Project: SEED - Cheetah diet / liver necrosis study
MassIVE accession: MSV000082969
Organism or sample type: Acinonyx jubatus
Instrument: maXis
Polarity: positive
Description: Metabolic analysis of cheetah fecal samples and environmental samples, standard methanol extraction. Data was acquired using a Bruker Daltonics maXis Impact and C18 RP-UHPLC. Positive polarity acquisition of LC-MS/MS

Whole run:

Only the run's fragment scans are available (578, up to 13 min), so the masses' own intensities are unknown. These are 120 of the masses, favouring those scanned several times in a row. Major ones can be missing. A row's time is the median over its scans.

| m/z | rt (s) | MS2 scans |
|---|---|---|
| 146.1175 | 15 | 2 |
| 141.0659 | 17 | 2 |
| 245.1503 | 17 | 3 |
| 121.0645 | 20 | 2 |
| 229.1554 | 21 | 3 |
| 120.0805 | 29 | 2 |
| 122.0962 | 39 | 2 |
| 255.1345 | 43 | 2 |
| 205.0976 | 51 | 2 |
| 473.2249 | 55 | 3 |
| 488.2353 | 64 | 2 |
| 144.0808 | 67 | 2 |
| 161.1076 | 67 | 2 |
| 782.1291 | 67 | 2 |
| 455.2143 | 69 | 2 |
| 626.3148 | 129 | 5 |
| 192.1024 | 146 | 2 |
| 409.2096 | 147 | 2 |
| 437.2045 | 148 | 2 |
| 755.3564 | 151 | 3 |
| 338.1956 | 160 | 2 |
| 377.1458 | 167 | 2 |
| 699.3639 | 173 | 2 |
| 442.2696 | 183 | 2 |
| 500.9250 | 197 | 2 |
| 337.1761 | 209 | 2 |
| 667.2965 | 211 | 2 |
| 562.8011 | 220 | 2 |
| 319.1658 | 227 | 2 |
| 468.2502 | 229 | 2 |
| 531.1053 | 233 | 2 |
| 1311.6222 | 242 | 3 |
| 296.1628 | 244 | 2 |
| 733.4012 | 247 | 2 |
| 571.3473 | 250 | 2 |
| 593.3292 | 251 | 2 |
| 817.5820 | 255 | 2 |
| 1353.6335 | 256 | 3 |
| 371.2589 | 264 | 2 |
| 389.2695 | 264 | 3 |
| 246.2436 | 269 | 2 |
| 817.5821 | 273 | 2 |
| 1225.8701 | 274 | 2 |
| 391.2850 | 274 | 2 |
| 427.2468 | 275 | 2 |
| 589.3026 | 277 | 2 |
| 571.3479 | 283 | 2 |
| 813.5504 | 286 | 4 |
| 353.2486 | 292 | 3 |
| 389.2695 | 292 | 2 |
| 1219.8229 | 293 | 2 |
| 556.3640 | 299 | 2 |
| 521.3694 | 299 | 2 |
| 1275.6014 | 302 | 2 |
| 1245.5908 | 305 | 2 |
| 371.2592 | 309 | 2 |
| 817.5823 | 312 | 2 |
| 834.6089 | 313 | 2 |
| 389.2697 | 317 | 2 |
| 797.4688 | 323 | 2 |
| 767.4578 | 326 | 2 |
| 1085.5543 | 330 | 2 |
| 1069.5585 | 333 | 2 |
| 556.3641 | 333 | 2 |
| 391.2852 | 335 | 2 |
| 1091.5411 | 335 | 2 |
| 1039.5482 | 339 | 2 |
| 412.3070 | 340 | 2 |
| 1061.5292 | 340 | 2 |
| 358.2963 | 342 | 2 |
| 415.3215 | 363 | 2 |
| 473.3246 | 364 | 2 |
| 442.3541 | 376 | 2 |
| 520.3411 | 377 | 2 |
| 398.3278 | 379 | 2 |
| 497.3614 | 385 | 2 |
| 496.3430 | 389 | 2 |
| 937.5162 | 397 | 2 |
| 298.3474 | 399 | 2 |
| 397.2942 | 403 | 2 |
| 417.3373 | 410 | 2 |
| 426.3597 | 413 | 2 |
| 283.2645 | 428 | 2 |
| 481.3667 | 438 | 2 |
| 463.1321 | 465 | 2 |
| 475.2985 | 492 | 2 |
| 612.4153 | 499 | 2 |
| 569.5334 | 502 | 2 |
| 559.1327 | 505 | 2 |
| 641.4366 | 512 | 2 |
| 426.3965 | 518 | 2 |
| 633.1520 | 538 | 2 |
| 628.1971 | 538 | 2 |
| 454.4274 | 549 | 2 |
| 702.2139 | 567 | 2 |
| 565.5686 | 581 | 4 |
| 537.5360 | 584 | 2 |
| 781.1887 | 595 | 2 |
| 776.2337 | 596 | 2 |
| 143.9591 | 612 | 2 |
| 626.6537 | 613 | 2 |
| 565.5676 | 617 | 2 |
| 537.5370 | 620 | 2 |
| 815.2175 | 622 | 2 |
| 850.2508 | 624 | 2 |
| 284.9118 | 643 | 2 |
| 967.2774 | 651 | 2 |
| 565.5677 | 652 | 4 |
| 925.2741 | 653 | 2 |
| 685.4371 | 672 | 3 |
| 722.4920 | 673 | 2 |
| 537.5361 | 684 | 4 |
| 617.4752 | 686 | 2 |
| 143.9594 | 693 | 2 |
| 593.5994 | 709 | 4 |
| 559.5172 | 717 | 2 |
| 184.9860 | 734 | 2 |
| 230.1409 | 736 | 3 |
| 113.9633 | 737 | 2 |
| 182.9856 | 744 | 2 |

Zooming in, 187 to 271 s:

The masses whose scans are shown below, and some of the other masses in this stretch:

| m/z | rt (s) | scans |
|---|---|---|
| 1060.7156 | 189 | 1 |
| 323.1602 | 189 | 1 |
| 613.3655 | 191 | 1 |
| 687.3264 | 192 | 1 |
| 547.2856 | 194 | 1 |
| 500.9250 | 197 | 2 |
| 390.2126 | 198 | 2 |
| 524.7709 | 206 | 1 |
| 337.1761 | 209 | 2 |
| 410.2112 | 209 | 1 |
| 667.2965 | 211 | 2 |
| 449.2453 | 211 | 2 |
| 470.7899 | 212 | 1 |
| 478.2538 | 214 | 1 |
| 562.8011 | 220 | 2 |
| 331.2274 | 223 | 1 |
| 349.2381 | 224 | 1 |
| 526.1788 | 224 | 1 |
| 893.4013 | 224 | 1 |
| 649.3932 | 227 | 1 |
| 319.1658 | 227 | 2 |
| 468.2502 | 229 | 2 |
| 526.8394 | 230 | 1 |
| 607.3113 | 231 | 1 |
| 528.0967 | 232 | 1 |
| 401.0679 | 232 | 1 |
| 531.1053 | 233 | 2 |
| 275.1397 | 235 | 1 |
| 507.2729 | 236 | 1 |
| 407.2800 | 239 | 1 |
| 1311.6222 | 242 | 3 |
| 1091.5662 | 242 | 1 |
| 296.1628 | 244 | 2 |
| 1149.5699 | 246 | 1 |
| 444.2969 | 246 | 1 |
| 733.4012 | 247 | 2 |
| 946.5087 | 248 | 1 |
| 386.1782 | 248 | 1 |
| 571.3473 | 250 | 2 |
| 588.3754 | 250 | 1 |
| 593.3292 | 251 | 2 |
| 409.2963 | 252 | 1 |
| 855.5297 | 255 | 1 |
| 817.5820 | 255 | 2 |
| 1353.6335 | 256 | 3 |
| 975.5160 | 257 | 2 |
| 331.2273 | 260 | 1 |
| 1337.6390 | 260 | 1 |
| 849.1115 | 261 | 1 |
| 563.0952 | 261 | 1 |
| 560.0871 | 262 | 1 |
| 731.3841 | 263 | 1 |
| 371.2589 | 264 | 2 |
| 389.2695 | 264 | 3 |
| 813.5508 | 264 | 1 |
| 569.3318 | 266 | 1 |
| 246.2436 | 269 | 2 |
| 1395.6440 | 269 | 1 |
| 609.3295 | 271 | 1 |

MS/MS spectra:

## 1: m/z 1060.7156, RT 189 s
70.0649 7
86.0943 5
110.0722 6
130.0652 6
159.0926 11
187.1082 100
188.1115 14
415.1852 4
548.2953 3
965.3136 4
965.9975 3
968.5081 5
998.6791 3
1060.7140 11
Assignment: Low-mass fragments fit 130.0652 C9H8N+, 70.0649 C4H8N+. No formula scored well. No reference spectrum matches.

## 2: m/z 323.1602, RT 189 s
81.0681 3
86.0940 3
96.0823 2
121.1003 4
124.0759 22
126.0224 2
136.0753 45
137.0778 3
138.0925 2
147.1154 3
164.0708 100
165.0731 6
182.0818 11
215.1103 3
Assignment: Best ion formula, uncertain: C16H23N2O5+.
Assigned peaks: 124.0759: C7H10NO+; 136.0753: C8H10NO+; 164.0708: C9H10NO2+; 182.0818: C9H12NO3+

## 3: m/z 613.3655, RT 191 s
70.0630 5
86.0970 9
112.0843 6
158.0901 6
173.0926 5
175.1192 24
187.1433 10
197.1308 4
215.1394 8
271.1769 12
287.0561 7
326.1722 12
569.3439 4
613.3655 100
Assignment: Ion C27H49N8O8+, likely [M+H]+ of C27H48N8O8; structure open. Class: Polypeptides.
Assigned peaks: 86.0970: C5H12N+; 173.0926: C7H13N2O3+; 175.1192: C6H15N4O2+; 187.1433: C9H19N2O2+; 215.1394: C10H19N2O3+; 271.1769: C12H23N4O3+; 613.3655: C27H49N8O8+ (precursor)

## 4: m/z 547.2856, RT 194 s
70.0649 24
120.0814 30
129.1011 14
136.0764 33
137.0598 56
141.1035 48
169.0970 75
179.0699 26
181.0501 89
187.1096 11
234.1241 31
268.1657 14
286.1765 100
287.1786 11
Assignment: Ion C26H39N6O7+, likely [M+H]+ of C26H38N6O7; structure open.
Ranked candidates for C26H38N6O7 [M+H]+: CC(NC(=O)C1CCCN1C(=O)C(Cc1ccccc1)NC(=O)C(N)CC(N)=O)C(=O)NC(C(=O)O)C(C)C (in silico) (0.17); other (0.83)
Assigned peaks: 70.0649: C4H8N+; 120.0814: C8H10N+; 136.0764: C8H10NO+; 137.0598: C8H9O2+; 169.0970: C8H13N2O2+; 179.0699: C10H11O3+; 187.1096: C11H13N3+•; 234.1241: C12H16N3O2+; 268.1657: C13H22N3O3+; 286.1765: C13H24N3O4+

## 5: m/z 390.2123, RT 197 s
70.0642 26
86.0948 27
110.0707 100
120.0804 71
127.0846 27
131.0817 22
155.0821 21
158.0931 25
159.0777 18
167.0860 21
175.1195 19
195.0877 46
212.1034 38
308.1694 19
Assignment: Low-mass fragments fit 131.0817 C5H11N2O2+, 120.0804 C8H10N+, 110.0707 C5H8N3+. No formula scored well. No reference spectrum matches.

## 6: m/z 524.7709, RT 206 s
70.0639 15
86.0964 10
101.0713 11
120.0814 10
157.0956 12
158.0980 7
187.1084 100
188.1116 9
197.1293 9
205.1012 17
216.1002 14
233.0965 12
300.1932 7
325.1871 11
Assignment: Low-mass fragments fit 120.0814 C8H10N+, 101.0713 C4H9N2O+, 86.0964 C5H12N+. No formula scored well. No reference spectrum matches.

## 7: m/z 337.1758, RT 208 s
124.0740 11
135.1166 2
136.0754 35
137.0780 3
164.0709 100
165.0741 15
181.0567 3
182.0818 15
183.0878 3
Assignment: Best ion formula, uncertain: C17H25N2O5+.
Assigned peaks: 136.0754: C8H10NO+; 164.0709: C9H10NO2+; 182.0818: C9H12NO3+

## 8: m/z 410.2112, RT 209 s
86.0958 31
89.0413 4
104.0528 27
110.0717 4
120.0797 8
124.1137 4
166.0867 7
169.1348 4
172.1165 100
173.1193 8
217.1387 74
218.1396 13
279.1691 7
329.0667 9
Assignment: Composition C20H32N3O4S+; not identified further.

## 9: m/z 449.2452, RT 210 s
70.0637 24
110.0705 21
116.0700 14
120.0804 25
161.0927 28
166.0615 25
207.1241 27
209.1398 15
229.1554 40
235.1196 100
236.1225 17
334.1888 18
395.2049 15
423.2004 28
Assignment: Likely magnesium adduct ion: MgC17H37N4O8+.

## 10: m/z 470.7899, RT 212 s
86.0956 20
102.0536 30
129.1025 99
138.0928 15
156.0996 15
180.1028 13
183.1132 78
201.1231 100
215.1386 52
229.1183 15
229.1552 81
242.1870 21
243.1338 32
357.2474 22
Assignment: Low-mass fragments fit 129.1025 C6H13N2O+, 86.0956 C5H12N+. No formula scored well. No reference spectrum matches.

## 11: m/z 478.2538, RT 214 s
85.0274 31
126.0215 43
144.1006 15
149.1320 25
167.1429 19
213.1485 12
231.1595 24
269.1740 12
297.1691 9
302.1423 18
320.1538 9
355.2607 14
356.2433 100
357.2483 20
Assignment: Best ion formula, uncertain: C22H37N3NaO7+. This ion alone may not settle the call.
Assigned peaks: 149.1320: C11H17+; 167.1429: C11H19O+; 213.1485: C12H21O3+; 231.1595: C12H23O4+; 269.1740: C15H25O4+; 297.1691: C16H25O5+; 355.2607: C19H35N2O4+; 356.2433: C19H34NO5+

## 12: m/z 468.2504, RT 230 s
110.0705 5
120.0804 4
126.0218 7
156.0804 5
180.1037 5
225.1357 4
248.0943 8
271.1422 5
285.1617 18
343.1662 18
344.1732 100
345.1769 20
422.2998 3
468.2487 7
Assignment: Best ion formula, uncertain: C26H34N3O5+. Possibly formed in the source.
Assigned peaks: 110.0705: C5H8N3+; 120.0804: C8H10N+; 156.0804: C11H10N+; 343.1662: C19H23N2O4+; 344.1732: C19H24N2O4+•; 468.2487: C26H34N3O5+ (precursor)

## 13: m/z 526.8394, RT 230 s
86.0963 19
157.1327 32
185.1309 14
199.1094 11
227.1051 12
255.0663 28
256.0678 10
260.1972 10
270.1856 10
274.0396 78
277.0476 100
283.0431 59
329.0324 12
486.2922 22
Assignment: Low-mass fragments fit 86.0963 C5H12N+. No formula scored well. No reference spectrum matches.

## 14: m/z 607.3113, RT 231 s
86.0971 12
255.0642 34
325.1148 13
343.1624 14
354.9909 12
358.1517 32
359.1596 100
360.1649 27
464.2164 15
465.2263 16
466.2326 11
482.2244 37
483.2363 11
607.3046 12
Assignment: Ion C33H43N4O7+, likely [M+H]+ of C33H42N4O7; structure open.
Assigned peaks: 86.0971: C5H12N+; 255.0642: C15H11O4+; 325.1148: C13H17N4O6+; 358.1517: C19H22N2O5+•; 359.1596: C19H23N2O5+; 464.2164: C26H30N3O5+; 465.2263: C28H33O6+; 466.2326: C26H32N3O5+

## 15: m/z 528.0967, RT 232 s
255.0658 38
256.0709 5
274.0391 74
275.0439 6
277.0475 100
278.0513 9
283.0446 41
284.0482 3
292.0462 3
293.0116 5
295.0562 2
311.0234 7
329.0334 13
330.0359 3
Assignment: Tentative formulas, best first: C25H22NO10S+, score 0.12. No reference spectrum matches.

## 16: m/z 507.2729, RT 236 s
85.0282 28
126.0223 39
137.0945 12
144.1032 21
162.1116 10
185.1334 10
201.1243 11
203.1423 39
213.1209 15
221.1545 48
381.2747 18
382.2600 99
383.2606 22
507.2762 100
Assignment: Best ion formula, uncertain: C23H43N2O8S+. This scan alone may not settle the call.
Assigned peaks: 85.0282: C4H5O2+; 126.0223: C2H8NO3S+; 162.1116: C7H16NO3+; 185.1334: C14H17+; 201.1243: C9H17N2O3+; 203.1423: C14H19O+; 221.1545: C14H21O2+; 381.2747: C21H37N2O4+; 507.2762: C23H43N2O8S+ (precursor)

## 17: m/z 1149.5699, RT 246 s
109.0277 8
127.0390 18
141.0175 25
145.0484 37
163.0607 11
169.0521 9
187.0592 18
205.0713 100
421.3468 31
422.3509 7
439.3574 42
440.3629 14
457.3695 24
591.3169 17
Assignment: Ion C55H89O25+, likely [M+H]+ of C55H88O25; structure open.
Ranked candidates for C55H88O25 [M+H]+: CC(=O)OCC1OC(OC2C(O)COC(OC3C(O)C(C)(C)CC4C5=CCC6C7(C)CCC(OC8OC(C(=O)O)C(O)C(O)C8OC8OC(CO)C(O)C(O)C8O)C(C)(CO)C7CCC6(C)C5(C)CCC43C)C2O)C(O)C(O)C1O (in silico) (0.11); other (0.89)
Assigned peaks: 109.0277: C6H5O2+; 127.0390: C6H7O3+; 141.0175: C6H5O4+; 163.0607: C6H11O5+; 187.0592: C8H11O5+; 205.0713: C8H13O6+; 421.3468: C30H45O+; 439.3574: C30H47O2+; 457.3695: C30H49O3+

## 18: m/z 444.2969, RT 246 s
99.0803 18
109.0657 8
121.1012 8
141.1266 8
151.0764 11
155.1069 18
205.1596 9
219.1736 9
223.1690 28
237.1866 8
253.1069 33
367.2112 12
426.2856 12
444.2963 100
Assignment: Best ion formula, uncertain: C23H42NO7+.
Assigned peaks: 99.0803: C6H11O+; 109.0657: C7H9O+; 121.1012: C9H13+; 141.1266: C9H17O+; 155.1069: C9H15O2+; 205.1596: C14H21O+; 219.1736: C15H23O+; 223.1690: C14H23O2+; 367.2112: C20H31O6+; 426.2856: C23H40NO6+; 444.2963: C23H42NO7+ (precursor)

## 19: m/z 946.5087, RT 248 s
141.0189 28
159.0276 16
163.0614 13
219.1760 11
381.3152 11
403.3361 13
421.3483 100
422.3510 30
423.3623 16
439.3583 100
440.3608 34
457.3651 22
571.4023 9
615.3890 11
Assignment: Low-mass fragments fit 141.0189 C6H5O4+. No formula scored well. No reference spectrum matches.

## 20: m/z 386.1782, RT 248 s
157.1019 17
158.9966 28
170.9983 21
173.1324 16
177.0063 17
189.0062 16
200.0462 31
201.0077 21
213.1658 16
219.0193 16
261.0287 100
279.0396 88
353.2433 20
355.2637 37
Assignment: Low-mass fragments fit 173.1324 C13H17+, 157.1019 C12H13+. No formula scored well. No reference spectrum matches.

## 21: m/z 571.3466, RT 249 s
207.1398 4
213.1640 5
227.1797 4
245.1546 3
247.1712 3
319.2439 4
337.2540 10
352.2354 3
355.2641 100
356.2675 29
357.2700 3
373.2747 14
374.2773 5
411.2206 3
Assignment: Composition C30H51O10+; not identified further. Much of the strong signal is not assigned to this ion.

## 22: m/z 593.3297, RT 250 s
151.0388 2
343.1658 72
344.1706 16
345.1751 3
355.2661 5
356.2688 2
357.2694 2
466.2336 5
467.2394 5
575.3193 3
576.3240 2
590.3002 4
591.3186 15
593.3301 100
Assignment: Composition C30H50NaO10+; not identified further. This ion alone may not settle the call.

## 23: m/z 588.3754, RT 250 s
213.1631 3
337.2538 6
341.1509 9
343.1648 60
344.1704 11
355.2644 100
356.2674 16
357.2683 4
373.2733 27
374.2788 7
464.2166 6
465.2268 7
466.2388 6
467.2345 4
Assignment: Composition C30H54NO10+; not identified further. This ion alone may not settle the call. Much of the strong signal is not assigned to this ion.

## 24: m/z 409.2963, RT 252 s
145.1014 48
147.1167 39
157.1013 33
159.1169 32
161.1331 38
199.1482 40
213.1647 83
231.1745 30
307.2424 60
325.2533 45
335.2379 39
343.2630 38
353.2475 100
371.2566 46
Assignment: Best ion formula, uncertain: C24H41O5+. Class: Steroids and steroid derivatives.
Assigned peaks: 145.1014: C11H13+; 147.1167: C11H15+; 157.1013: C12H13+; 159.1169: C12H15+; 161.1331: C12H17+; 199.1482: C15H19+; 213.1647: C16H21+; 231.1745: C16H23O+; 307.2424: C23H31+; 325.2533: C23H33O+; 343.2630: C23H35O2+

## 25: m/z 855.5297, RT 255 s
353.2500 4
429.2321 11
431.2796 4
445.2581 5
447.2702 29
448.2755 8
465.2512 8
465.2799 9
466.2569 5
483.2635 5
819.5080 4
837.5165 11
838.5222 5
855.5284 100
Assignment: Precursor loses H2O to 837.5165, 2 H2O to 819.5080. No formula scored well. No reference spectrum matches.

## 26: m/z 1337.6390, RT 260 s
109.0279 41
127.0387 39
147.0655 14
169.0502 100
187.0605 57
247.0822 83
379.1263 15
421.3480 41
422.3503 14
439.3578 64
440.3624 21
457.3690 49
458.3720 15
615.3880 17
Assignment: Ion C63H101O30+, likely [M+H]+ of C63H100O30; structure open.
Assigned peaks: 109.0279: C6H5O2+; 127.0387: C6H7O3+; 147.0655: C6H11O4+; 169.0502: C8H9O4+; 187.0605: C8H11O5+; 247.0822: C10H15O7+; 421.3480: C30H45O+; 439.3578: C30H47O2+; 457.3690: C30H49O3+

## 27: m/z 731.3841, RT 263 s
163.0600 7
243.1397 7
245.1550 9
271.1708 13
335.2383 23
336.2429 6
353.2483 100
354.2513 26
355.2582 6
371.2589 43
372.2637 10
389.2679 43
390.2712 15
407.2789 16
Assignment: Ion C36H59O15+, likely [M+H]+ of C36H58O15; structure open. Class: Steroids and steroid derivatives.
Ranked candidates for C36H58O15 [M+H]+: CC(CCC(=O)O)C1CCC2C3C(O)CC4CC(OC5OC(CO)C(OC6OC(CO)C(O)C(O)C6O)C(O)C5O)CCC4(C)C3CC(=O)C12C (in silico) (0.07); CC(CCC(=O)OC1OC(COC2OC(CO)C(O)C(O)C2O)C(O)C(O)C1O)C1CCC2C3C(=O)CC4CC(O)CCC4(C)C3CC(O)C12C (in silico) (0.04); other (0.89)
Assigned peaks: 163.0600: C6H11O5+; 335.2383: C24H31O+; 353.2483: C24H33O2+; 371.2589: C24H35O3+; 389.2679: C24H37O4+; 407.2789: C24H39O5+

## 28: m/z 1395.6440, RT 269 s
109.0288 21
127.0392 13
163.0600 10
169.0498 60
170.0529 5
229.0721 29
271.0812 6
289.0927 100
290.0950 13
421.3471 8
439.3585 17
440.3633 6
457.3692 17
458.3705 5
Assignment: Low-mass fragments fit 127.0392 C6H7O3+, 109.0288 C6H5O2+. No formula scored well. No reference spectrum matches.

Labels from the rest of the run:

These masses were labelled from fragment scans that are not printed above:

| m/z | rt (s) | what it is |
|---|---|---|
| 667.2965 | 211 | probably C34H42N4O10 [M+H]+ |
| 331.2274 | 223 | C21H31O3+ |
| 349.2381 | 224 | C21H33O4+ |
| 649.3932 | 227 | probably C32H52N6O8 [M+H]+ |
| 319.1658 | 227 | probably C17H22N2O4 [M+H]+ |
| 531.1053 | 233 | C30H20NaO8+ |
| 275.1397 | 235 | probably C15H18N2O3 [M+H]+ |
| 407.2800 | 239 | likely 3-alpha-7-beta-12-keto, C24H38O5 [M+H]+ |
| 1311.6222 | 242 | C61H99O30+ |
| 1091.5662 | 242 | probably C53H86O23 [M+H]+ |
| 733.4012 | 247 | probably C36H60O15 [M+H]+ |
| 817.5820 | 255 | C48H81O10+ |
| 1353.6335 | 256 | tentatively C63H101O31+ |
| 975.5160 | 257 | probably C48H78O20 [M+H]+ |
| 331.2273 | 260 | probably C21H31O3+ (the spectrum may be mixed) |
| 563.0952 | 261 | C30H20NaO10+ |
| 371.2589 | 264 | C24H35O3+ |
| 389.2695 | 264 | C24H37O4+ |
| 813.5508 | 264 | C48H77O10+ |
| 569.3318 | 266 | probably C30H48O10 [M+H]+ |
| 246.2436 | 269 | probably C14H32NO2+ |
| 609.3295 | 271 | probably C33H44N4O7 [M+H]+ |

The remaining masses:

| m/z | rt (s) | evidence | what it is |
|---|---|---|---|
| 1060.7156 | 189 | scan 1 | unlabelled |
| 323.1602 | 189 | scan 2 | tentatively C16H23N2O5+ |
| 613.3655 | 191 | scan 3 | probably C27H48N8O8 [M+H]+ |
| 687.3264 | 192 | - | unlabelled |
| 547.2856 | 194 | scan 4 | probably C26H38N6O7 [M+H]+ |
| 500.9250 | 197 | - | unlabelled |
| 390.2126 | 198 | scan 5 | unlabelled |
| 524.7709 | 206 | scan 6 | unlabelled |
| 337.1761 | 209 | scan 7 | tentatively C17H25N2O5+ |
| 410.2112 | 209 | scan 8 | probably C20H32N3O4S+ |
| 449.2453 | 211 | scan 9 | probably a magnesium adduct ion |
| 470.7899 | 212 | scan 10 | unlabelled |
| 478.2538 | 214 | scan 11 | tentatively C22H37N3NaO7+ |
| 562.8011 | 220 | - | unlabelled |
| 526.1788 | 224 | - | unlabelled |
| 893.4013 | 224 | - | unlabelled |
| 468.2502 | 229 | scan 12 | tentatively C26H34N3O5+ |
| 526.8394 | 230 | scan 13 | unlabelled |
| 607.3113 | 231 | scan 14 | probably C33H42N4O7 [M+H]+ |
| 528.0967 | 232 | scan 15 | unlabelled |
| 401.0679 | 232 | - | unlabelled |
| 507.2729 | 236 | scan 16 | tentatively C23H43N2O8S+ |
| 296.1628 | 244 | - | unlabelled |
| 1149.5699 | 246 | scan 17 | probably C55H88O25 [M+H]+ |
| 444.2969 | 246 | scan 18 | tentatively C23H42NO7+ |
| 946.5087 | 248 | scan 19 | unlabelled |
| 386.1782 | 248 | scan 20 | unlabelled |
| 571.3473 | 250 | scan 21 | probably C30H51O10+ (the spectrum may be mixed) |
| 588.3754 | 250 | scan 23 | probably C30H54NO10+ (the spectrum may be mixed) |
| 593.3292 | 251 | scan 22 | probably C30H50NaO10+ |
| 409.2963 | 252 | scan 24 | tentatively C24H41O5+ |
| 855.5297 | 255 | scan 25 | unlabelled |
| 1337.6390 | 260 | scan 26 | probably C63H100O30 [M+H]+ |
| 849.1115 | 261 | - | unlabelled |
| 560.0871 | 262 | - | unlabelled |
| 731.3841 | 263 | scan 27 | probably C36H58O15 [M+H]+ |
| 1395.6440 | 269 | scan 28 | unlabelled |